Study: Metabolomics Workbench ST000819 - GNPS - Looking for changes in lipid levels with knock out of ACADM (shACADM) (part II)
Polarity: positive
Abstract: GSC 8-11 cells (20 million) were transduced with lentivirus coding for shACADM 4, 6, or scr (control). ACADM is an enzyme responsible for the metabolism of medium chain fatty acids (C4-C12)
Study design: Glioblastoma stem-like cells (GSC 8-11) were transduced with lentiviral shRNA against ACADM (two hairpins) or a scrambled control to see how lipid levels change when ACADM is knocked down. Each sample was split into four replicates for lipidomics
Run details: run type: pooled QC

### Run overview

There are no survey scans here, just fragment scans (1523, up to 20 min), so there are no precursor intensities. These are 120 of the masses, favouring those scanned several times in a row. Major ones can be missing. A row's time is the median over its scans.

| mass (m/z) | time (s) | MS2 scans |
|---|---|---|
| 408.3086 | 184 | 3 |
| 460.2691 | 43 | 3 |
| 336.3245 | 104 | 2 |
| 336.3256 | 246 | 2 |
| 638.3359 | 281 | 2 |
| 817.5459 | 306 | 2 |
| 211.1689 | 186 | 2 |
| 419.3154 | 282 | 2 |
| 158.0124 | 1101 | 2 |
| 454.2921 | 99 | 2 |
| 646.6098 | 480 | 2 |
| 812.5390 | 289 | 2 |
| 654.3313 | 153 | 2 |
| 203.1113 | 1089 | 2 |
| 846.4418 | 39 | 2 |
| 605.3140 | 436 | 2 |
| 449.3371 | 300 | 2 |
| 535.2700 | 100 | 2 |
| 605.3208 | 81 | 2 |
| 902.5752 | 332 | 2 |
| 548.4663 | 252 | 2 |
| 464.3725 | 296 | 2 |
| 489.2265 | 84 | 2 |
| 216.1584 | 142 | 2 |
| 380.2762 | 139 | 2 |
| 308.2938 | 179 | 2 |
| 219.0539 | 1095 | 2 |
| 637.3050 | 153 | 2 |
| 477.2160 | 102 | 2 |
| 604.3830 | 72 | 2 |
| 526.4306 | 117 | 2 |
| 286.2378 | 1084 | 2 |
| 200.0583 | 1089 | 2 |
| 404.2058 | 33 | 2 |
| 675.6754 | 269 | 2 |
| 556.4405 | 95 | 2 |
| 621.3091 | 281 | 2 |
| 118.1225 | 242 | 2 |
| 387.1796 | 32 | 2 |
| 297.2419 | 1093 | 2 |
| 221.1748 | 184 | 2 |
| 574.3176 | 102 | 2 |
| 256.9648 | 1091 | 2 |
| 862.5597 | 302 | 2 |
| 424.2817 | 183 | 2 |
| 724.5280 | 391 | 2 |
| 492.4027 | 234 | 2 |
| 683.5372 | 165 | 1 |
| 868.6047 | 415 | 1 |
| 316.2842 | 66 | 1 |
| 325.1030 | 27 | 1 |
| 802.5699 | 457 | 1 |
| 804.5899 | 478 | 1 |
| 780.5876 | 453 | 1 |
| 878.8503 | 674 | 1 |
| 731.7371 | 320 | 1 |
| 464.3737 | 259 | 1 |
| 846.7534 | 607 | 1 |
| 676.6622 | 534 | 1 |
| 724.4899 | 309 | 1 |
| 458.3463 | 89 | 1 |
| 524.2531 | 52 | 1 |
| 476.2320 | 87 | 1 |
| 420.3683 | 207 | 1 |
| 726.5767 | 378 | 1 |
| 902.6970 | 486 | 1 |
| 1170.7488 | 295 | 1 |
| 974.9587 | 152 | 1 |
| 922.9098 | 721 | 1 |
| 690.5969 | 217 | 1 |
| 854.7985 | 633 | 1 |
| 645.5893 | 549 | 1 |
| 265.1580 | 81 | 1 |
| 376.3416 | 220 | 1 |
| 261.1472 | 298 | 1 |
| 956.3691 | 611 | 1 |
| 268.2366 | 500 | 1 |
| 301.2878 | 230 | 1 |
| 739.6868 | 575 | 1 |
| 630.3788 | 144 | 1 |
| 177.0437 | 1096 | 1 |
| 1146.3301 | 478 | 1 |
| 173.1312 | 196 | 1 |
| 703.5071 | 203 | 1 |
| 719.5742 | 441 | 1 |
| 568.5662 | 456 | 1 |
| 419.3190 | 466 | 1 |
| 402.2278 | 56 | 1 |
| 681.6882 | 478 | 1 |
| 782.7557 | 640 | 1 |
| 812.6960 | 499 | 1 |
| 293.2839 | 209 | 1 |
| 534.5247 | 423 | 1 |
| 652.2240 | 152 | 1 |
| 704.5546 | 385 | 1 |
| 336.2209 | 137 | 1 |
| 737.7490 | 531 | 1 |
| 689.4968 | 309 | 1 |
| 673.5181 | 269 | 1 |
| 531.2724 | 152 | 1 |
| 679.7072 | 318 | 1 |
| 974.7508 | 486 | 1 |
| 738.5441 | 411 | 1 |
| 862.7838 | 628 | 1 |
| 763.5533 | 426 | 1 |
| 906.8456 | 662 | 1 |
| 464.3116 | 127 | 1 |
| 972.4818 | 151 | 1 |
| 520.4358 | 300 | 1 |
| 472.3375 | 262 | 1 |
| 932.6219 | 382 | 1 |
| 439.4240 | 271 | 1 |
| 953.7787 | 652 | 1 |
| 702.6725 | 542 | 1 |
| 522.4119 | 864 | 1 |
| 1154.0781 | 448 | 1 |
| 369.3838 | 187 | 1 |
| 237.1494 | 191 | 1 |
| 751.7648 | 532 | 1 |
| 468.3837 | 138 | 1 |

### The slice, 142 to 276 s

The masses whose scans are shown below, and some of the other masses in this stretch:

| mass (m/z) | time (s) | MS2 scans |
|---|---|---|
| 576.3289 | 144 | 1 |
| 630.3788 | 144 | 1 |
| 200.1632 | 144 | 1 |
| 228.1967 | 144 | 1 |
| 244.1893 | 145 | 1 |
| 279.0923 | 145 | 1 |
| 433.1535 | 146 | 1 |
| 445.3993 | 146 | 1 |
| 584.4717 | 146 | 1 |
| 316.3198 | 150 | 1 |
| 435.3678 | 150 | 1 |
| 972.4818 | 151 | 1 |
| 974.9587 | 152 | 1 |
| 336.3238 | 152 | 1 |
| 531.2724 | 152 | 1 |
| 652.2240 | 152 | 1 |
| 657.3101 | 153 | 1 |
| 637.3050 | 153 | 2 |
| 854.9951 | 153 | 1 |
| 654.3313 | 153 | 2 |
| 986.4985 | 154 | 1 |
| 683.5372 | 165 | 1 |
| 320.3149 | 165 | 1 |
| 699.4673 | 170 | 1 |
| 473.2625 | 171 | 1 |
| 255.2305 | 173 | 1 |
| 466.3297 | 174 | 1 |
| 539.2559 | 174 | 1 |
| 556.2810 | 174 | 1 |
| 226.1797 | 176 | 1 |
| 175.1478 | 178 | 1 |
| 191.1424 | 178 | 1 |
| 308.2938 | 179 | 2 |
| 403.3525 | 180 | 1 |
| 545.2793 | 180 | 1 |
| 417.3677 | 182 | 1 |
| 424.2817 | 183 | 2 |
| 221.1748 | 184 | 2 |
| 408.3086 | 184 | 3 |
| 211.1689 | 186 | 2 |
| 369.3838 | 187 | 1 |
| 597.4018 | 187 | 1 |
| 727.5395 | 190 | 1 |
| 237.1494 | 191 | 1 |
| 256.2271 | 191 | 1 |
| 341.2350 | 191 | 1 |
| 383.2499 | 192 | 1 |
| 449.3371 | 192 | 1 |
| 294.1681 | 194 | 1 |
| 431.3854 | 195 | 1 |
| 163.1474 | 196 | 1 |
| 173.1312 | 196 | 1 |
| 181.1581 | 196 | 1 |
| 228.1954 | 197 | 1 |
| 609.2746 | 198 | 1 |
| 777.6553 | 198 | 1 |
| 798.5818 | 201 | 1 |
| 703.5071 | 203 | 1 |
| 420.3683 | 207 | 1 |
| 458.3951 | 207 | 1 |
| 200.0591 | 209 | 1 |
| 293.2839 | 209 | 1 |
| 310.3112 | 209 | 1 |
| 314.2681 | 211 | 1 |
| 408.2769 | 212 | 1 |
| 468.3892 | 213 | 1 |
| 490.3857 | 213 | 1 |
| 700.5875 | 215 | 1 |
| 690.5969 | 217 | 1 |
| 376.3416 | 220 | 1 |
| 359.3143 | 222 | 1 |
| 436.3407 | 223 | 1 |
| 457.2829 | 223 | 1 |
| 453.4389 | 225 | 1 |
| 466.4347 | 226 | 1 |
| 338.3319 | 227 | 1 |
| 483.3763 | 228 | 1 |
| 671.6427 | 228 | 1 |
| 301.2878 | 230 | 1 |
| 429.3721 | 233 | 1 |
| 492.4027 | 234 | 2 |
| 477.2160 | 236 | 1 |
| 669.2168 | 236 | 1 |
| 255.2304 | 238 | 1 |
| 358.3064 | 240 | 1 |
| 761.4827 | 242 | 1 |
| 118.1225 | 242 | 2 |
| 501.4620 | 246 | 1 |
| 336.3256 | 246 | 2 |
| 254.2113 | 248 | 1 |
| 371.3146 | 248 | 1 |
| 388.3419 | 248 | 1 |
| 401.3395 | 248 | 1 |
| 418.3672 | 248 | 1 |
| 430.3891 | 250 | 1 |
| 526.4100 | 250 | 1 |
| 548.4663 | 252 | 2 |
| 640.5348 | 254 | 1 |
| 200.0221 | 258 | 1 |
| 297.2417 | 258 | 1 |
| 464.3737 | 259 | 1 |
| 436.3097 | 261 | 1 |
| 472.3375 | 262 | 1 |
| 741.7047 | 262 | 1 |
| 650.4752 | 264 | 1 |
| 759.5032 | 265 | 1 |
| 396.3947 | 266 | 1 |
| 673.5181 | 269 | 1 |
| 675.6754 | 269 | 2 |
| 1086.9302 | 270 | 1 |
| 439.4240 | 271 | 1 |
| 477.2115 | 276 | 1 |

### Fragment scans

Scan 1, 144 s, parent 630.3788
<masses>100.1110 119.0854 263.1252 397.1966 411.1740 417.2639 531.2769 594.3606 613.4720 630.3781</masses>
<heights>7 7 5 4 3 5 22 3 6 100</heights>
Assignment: Losses from the precursor: 2 H2O to 594.3606. Small ions: 119.0854 C9H11+, 100.1110 C6H14N+. No confident formula. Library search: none.

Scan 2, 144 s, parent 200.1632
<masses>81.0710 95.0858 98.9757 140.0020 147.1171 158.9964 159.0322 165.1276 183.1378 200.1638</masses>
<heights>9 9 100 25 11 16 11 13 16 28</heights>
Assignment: Ion formula probably C11H22NO2+. This spectrum alone may not be enough to confirm it. Much of the strong signal is not assigned to this ion.

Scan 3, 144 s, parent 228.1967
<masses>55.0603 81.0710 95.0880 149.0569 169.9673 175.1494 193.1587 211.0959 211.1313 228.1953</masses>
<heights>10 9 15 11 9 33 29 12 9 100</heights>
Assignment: Composition C13H26NO2+; not identified further.

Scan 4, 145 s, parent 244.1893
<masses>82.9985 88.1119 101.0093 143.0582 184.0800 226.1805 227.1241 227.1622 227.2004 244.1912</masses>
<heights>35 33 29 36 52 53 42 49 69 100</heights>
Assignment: Composition C13H26NO3+; not identified further. This scan alone may not settle the call.

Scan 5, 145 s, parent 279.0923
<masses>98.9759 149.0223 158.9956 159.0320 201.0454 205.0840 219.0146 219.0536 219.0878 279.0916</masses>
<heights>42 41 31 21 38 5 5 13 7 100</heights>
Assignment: Composition C18H16OP+; not identified further. Much of the strong signal is not assigned to this ion.

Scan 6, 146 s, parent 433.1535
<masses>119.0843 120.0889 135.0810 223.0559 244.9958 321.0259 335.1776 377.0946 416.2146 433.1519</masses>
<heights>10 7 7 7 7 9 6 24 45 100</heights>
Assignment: Losses from the precursor: H3PO4 to 335.1776. Small ions: 135.0810 C9H11O+. No confident formula. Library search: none.

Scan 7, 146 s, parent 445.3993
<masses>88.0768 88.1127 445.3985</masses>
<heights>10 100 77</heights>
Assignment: Small ions: 88.1127 C5H14N+. Ranked ion formulas (unconfirmed): C25H53N2O4+ 0.33. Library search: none.

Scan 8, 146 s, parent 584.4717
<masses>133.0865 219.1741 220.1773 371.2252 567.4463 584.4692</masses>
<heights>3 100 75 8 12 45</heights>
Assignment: Ion formula probably C30H66NO9+. This scan alone may not settle the call. Estimated probability 0.72.
Possible structures for C30H62O9 [M+NH4]+ (probability):
  CCCCCCCCCCCCCCOCCOCCOCCOCCOCCOCCOCCOCCO 0.27
  CCCCCCCCCCCCC(C)OCCOCCOCCOCCOCCOCCOCCOCCO (in silico) 0.03
  not listed 0.70
Peaks:
  m/z 584.4692 C30H66NO9+ precursor
  m/z 567.4463 C30H63O9+ loss of NH3
  m/z 371.2252 C16H35O9+
  m/z 219.1741 C15H23O+

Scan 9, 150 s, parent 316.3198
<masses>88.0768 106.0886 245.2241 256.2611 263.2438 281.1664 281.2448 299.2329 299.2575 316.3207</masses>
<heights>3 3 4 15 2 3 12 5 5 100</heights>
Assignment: No confident formula. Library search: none.

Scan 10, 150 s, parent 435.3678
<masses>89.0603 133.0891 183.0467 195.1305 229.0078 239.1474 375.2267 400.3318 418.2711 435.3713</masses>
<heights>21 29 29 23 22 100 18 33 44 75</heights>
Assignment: Losses from the precursor: H2O + NH3 to 400.3318. Small ions: 89.0603 C4H9O2+. No confident formula. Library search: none.

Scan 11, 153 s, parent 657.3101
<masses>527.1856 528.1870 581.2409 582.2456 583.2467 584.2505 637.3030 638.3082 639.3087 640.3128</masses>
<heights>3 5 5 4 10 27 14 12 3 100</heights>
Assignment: Losses from the precursor: HF to 637.3030. No confident formula. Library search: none.

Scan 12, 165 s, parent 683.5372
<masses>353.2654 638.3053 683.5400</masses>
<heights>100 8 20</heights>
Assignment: Ion formula probably C38H76NaO8+. Estimated probability 0.81.
Peaks:
  m/z 683.5400 C38H76NaO8+ precursor
  m/z 353.2654 C19H38NaO4+

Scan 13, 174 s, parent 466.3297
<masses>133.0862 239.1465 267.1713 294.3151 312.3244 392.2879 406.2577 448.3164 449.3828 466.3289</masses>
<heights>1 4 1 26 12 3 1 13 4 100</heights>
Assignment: Likely formula C23H48NO6P ([M+H]+, ion C23H49NO6P+). Estimated probability 0.95. Class: Glycerophospholipids.
Peaks:
  m/z 466.3289 C23H49NO6P+ precursor
  m/z 448.3164 C23H47NO5P+ loss of H2O
  m/z 312.3244 C20H42NO+
  m/z 294.3151 C20H40N+
  m/z 267.1713 C12H28O4P+

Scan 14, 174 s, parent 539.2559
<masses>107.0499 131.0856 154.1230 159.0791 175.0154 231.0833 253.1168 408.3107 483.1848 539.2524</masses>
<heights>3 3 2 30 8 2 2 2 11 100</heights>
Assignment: Small ions: 154.1230 C9H16NO+, 131.0856 C10H11+, 107.0499 C7H7O+. No confident formula. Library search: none.

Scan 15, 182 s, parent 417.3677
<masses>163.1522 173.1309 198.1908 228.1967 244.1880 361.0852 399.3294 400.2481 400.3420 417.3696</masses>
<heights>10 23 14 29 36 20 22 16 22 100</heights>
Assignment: Losses from the precursor: NH3 to 400.3420. No confident formula. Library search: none.

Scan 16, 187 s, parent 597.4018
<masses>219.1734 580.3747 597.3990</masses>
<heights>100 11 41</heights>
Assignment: Losses from the precursor: NH3 to 580.3747. Ranked ion formulas (unconfirmed): C34H53N4O5+ 0.23. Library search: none.

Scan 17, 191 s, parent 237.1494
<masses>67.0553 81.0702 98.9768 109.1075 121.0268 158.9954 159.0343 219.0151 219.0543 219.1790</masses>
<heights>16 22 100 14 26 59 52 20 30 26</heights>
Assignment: Small ions: 81.0702 C6H9+, 67.0553 C5H7+. No confident formula. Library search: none.

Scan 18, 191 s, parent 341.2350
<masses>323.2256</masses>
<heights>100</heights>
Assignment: Probably not a sample metabolite as such: calcium adduct ion, CaC18H37O3+. Estimated probability 0.53.

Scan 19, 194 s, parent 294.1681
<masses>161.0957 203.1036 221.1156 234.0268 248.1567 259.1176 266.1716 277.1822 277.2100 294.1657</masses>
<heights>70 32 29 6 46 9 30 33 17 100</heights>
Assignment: Ion formula probably C14H25NNaO4+. Another ion of the same compound would help confirm this. Estimated probability 0.88.
Peaks:
  m/z 294.1657 C14H25NNaO4+ precursor
  m/z 266.1716 C13H25NNaO3+ loss of CO
  m/z 221.1156 C11H18NaO3+ loss of C3H7NO
  m/z 203.1036 C11H16NaO2+ loss of C3H9NO2
  m/z 161.0957 C11H13O+

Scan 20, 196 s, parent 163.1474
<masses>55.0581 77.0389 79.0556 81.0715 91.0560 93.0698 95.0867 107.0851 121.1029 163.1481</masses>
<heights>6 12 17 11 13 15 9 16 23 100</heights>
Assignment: Composition C12H19+; not identified further. Possibly formed in the source.

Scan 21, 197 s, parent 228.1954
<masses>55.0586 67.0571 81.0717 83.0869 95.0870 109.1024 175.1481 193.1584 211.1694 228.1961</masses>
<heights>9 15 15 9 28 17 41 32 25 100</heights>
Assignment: Composition C13H26NO2+; not identified further. Estimated probability 1.00. Class: Fatty Acyls.
Peaks:
  m/z 228.1961 C13H26NO2+ precursor
  m/z 211.1694 C13H23O2+ loss of NH3
  m/z 193.1584 C13H21O+ loss of H2O + NH3
  m/z 175.1481 C13H19+ loss of 2 H2O + NH3

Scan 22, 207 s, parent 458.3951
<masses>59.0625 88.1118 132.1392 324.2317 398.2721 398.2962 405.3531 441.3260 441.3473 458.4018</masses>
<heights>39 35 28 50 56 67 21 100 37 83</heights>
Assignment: Small ions: 132.1392 C7H18NO+, 88.1118 C5H14N+. No confident formula. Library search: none.

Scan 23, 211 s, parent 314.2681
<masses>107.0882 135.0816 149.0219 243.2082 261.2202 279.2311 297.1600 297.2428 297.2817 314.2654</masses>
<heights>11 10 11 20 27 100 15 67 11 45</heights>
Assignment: Losses from the precursor: NH3 to 297.2428, H2O + NH3 to 279.2311. Ranked ion formulas (unconfirmed): C18H36NO3+ 0.85. Under C18H36NO3+: fragment formulas: 297.2428 C18H33O3+, 279.2311 C18H31O2+, 261.2202 C18H29O+. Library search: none.

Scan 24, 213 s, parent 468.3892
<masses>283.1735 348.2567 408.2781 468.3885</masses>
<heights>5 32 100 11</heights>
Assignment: Likely formula C24H50O7 ([M+NH4]+, ion C24H54NO7+). Much of the strong signal is not assigned to this ion.

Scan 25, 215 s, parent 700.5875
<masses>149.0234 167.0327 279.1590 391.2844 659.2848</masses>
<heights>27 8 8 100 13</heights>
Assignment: Ranked ion formulas (unconfirmed): C44H78NO5+ 0.57. Under C44H78NO5+: fragments: 391.2844 C24H39O4+, 279.1590 C16H23O4+, 167.0327 C8H7O4+, 149.0234 C8H5O3+. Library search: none.

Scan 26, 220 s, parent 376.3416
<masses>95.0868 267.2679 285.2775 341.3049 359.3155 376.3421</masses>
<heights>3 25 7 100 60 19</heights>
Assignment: Likely formula C21H42O4 ([M+NH4]+, ion C21H46NO4+). Estimated probability 1.00. Class: Glycerolipids.
Peaks:
  m/z 376.3421 C21H46NO4+ precursor
  m/z 359.3155 C21H43O4+ loss of NH3
  m/z 341.3049 C21H41O3+ loss of H2O + NH3
  m/z 285.2775 C18H37O2+ loss of C3H9NO2
  m/z 267.2679 C18H35O+

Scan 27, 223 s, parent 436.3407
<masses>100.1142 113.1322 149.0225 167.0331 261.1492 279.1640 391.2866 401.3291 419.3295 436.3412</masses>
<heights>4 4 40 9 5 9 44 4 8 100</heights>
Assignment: Likely formula C26H42O4 ([M+NH4]+, ion C26H46NO4+). Estimated probability 0.92. Class: Benzene and substituted derivatives.
Peaks:
  m/z 436.3412 C26H46NO4+ precursor
  m/z 391.2866 C24H39O4+ loss of C2H7N
  m/z 167.0331 C8H7O4+
  m/z 149.0225 C8H5O3+
  m/z 113.1322 C8H17+

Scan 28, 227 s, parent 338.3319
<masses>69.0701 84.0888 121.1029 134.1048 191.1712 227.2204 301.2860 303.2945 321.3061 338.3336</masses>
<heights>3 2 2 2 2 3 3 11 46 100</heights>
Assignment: Ion formula probably C22H42NO+. The selected precursor is its M+2 isotope peak.

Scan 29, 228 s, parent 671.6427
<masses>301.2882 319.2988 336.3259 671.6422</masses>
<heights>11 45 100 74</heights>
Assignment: Composition C44H83N2O2+; not identified further. Estimated probability 0.98.
Peaks:
  m/z 671.6422 C44H83N2O2+ precursor
  m/z 336.3259 C22H42NO+
  m/z 319.2988 C22H39O+
  m/z 301.2882 C22H37+

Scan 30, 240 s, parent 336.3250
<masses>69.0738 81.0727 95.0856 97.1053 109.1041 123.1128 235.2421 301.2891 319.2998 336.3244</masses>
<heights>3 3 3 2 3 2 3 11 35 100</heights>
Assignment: Composition C22H42NO+; not identified further. Estimated probability 0.99.
Peaks:
  m/z 336.3244 C22H42NO+ precursor
  m/z 319.2998 C22H39O+ loss of NH3
  m/z 301.2891 C22H37+ loss of H2O + NH3
  m/z 235.2421 C17H31+
  m/z 95.0856 C7H11+

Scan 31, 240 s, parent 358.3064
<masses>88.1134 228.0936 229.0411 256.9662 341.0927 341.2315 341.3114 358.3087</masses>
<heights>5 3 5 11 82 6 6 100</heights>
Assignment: Composition C22H41NNaO+; not identified further. Another ion of the same compound would help confirm this.

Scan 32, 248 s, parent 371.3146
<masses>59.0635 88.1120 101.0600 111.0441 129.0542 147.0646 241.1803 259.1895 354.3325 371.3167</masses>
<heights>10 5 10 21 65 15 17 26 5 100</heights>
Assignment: Tentative: Di(2-ethylhexyl) adipate (C22H42O4, [M+H]+), CCCCC(CC)COC(=O)CCCCC(=O)OCC(CC)CCCC, or a close isomer. Class: Lipids and lipid-like molecules > Fatty Acyls.
Peaks:
  m/z 371.3167 C22H43O4+ precursor
  m/z 259.1895 C14H27O4+
  m/z 241.1803 C14H25O3+
  m/z 147.0646 C6H11O4+
  m/z 129.0542 C6H9O3+
  m/z 111.0441 C6H7O2+
  m/z 101.0600 C5H9O2+

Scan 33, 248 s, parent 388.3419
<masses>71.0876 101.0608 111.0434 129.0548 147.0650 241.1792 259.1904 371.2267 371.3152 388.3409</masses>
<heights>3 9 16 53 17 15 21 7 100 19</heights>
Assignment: Appears at about the same time as scan 32, and the two masses fit one molecule, C22H42O4, as [M+H]+ there and [M+NH4]+ here. That would make the ion C22H46NO4+.
Peaks:
  m/z 388.3409 C22H46NO4+ precursor
  m/z 371.3152 C22H43O4+ loss of NH3
  m/z 259.1904 C14H27O4+
  m/z 147.0650 C6H11O4+
  m/z 129.0548 C6H9O3+
  m/z 111.0434 C6H7O2+

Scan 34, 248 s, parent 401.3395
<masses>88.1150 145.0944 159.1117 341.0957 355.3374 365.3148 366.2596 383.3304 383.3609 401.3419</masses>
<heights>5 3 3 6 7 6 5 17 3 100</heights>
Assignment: Ion formula probably C27H45O2+.

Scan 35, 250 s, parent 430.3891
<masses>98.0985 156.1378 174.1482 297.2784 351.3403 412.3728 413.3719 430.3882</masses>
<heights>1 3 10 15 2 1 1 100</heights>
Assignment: Likely formula C25H51NO4 ([M+H]+, ion C25H52NO4+). Estimated probability 0.98. Class: Fatty Acyls.
Possible structures for C25H51NO4 [M+H]+ (probability):
  CCCCCCCCCCCCCCCC(=O)OC(C)CN(CC(C)O)CC(C)O (in silico) 0.17
  not listed 0.83
Peaks:
  m/z 430.3882 C25H52NO4+ precursor
  m/z 297.2784 C19H37O2+
  m/z 174.1482 C9H20NO2+
  m/z 156.1378 C9H18NO+

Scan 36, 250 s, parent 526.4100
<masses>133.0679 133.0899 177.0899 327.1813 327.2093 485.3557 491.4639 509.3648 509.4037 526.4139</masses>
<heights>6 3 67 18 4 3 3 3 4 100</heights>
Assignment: Ranked ion formulas (unconfirmed): C30H56NO6+ 0.14. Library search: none.

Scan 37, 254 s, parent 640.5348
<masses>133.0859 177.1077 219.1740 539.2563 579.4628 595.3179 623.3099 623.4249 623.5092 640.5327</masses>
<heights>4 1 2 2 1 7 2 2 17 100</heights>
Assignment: Tentatively CCCCCCCCCCCCCCCCCCOCCOCCOCCOCCOCCOCCOCCOCCO or a related isomer (C34H70O9, [M+NH4]+). Estimated probability 0.50.
Possible structures for C34H70O9 [M+NH4]+ (probability):
  CCCCCCCCCCCCCCCCCCOCCOCCOCCOCCOCCOCCOCCOCCO 0.40
  not listed 0.60
Peaks:
  m/z 640.5327 C34H74NO9+ precursor
  m/z 623.5092 C34H71O9+ loss of NH3
  m/z 219.1740 C15H23O+

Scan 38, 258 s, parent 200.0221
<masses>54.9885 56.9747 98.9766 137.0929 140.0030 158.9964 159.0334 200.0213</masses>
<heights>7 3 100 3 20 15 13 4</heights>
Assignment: Probably not a sample metabolite as such: calcium adduct ion, CaC6H10NO4+. Estimated probability 0.80.

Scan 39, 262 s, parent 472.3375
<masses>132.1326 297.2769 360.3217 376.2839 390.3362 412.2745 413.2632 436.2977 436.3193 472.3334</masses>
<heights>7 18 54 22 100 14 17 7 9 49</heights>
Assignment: Losses from the precursor: C3H9N to 413.2632. No confident formula. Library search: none.

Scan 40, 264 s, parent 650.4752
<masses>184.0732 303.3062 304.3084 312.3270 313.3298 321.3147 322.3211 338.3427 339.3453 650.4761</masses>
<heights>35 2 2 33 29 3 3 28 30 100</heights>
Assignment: [M+H]+ of PC 26:0, C34H68NO8P (rule-based lipid annotation).
Peaks:
  m/z 650.4761 C34H69NO8P+ precursor
  m/z 338.3427 C22H44NO+
  m/z 321.3147 C22H41O+
  m/z 312.3270 C20H42NO+
  m/z 303.3062 C22H39+
  m/z 184.0732 C5H15NO4P+

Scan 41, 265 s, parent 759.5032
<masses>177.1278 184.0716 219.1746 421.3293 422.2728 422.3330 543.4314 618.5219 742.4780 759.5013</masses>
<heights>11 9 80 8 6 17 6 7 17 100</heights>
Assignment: Losses from the precursor: NH3 to 742.4780. Ranked ion formulas (unconfirmed): C45H67N4O6+ 0.18. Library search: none.

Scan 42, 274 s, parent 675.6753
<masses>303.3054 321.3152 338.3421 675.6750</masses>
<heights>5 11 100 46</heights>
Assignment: Composition C44H87N2O2+; not identified further. Estimated probability 0.98. Class: Fatty Acyls.
Peaks:
  m/z 675.6750 C44H87N2O2+ precursor
  m/z 338.3421 C22H44NO+
  m/z 321.3152 C22H41O+
  m/z 303.3054 C22H39+

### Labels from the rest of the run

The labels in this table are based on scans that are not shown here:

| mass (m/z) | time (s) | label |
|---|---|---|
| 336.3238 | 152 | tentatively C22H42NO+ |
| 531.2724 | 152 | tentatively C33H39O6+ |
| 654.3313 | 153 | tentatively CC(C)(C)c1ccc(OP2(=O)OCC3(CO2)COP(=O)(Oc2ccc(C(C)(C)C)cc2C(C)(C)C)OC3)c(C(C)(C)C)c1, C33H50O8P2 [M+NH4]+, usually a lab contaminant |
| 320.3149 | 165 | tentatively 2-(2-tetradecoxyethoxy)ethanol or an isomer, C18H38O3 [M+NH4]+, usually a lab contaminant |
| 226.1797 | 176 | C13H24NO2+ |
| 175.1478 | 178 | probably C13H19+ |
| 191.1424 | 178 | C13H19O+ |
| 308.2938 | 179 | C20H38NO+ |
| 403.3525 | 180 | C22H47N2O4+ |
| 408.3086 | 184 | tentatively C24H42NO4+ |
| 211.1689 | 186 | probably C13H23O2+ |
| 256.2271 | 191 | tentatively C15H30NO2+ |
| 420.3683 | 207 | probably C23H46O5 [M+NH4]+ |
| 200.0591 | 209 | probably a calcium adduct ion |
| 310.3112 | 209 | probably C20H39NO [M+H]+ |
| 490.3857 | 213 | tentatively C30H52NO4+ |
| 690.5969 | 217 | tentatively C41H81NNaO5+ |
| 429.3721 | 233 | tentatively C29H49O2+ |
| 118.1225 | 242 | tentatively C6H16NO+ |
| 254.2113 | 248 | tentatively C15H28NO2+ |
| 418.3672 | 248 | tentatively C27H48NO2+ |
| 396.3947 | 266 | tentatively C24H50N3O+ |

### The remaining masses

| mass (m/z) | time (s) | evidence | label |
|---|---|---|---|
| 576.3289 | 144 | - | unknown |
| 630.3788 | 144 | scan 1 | unknown |
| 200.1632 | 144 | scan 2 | tentatively C11H22NO2+ (the spectrum may be mixed) |
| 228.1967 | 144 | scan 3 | probably C13H26NO2+ |
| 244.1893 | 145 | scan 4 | probably C13H26NO3+ |
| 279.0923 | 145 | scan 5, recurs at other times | probably C18H16OP+ (the spectrum may be mixed) (perhaps background, or a peak's tail) |
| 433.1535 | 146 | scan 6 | unknown |
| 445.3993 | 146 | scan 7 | unknown |
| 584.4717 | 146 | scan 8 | tentatively C30H66NO9+, in a PEG-type series, so probably a contaminant |
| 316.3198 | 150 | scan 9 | unknown |
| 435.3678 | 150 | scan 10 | unknown |
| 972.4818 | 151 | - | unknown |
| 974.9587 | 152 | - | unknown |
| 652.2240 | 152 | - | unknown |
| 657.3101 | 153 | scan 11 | unknown |
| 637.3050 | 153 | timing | probably [M+H]+ of the molecule that gives 654.3313 (C33H50O8P2), usually a lab contaminant |
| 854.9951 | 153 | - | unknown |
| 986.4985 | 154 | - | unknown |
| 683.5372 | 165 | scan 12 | tentatively C38H76NaO8+ |
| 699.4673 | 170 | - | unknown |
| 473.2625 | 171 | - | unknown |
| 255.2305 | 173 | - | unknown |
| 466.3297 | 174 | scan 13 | probably C23H48NO6P [M+H]+ |
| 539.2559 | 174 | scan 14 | unknown |
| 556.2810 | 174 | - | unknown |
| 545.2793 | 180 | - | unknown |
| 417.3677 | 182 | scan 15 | unknown |
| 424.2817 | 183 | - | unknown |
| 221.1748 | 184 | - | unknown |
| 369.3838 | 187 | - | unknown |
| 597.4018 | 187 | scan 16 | unknown |
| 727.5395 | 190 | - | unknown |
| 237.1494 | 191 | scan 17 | unknown |
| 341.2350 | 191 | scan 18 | probably a calcium adduct ion |
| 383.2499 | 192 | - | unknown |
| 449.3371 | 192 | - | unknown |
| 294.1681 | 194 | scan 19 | tentatively C14H25NNaO4+ |
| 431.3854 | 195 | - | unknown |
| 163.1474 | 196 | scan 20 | probably C12H19+ |
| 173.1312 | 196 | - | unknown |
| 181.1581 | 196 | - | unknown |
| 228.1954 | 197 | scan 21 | C13H26NO2+ |
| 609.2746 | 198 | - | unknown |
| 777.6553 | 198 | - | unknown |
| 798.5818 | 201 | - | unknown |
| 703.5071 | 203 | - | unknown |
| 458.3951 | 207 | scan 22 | unknown |
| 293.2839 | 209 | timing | probably [M+H-NH3]+ of the molecule that gives 310.3112 (C20H39NO) |
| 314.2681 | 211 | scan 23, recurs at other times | unknown (perhaps background, or a peak's tail) |
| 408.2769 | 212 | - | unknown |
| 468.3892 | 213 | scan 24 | probably C24H50O7 [M+NH4]+ (the spectrum may be mixed) |
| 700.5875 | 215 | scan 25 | unknown |
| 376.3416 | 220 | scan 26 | probably C21H42O4 [M+NH4]+ |
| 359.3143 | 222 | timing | probably [M+H]+ of the molecule that gives 376.3416 (C21H42O4) |
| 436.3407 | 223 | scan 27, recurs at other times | probably C26H42O4 [M+NH4]+ (perhaps background, or a peak's tail) |
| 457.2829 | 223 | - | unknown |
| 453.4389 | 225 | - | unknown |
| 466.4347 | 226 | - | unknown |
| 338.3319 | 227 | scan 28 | perhaps an isotope peak of C22H42NO+ |
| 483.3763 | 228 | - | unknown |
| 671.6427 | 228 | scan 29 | C44H83N2O2+ |
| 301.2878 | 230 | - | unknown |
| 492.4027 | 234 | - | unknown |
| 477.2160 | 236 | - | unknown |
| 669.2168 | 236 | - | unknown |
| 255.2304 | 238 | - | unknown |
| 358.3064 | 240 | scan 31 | probably C22H41NNaO+ |
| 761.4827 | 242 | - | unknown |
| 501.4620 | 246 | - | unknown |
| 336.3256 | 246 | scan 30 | C22H42NO+ |
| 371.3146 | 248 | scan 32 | tentatively Di(2-ethylhexyl) adipate or an isomer, C22H42O4 [M+H]+, usually a lab contaminant |
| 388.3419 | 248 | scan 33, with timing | probably [M+NH4]+ of the molecule that gives 371.3146 (tentatively Di(2-ethylhexyl) adipate or an isomer), usually a lab contaminant |
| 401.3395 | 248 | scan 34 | tentatively C27H45O2+ |
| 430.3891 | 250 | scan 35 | probably C25H51NO4 [M+H]+ |
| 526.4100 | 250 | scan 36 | unknown |
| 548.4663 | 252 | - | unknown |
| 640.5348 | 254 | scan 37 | tentatively CCCCCCCCCCCCCCCCCCOCCOCCOCCOCCOCCOCCOCCOCCO or an isomer, C34H70O9 [M+NH4]+, usually a lab contaminant |
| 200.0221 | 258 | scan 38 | probably a calcium adduct ion |
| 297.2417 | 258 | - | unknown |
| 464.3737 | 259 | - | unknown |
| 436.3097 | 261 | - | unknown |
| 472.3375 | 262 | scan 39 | unknown |
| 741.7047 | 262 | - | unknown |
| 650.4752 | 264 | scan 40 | PC 26:0, C34H68NO8P [M+H]+ |
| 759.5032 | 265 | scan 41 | unknown |
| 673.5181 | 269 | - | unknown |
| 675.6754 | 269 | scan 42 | C44H87N2O2+ |
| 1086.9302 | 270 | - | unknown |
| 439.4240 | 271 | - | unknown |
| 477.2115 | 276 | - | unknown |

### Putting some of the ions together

- At 153 s, 2 masses probably come from one molecule, tentatively CC(C)(C)c1ccc(OP2(=O)OCC3(CO2)COP(=O)(Oc2ccc(C(C)(C)C)cc2C(C)(C)C)OC3)c(C(C)(C)C)c1 (C33H50O8P2), usually a lab contaminant: 654.3313 [M+NH4]+ and 637.3050 [M+H]+.
- At 209 s, 2 masses probably come from one molecule, C20H39NO: 310.3112 [M+H]+ and 293.2839 [M+H-NH3]+.
- At 220 s, 2 masses probably come from one molecule, C21H42O4: 376.3416 [M+NH4]+ and 359.3143 [M+H]+.
- At 248 s, 2 masses probably come from one molecule, tentatively Di(2-ethylhexyl) adipate or an isomer (C22H42O4), usually a lab contaminant: 371.3146 [M+H]+ and 388.3419 [M+NH4]+.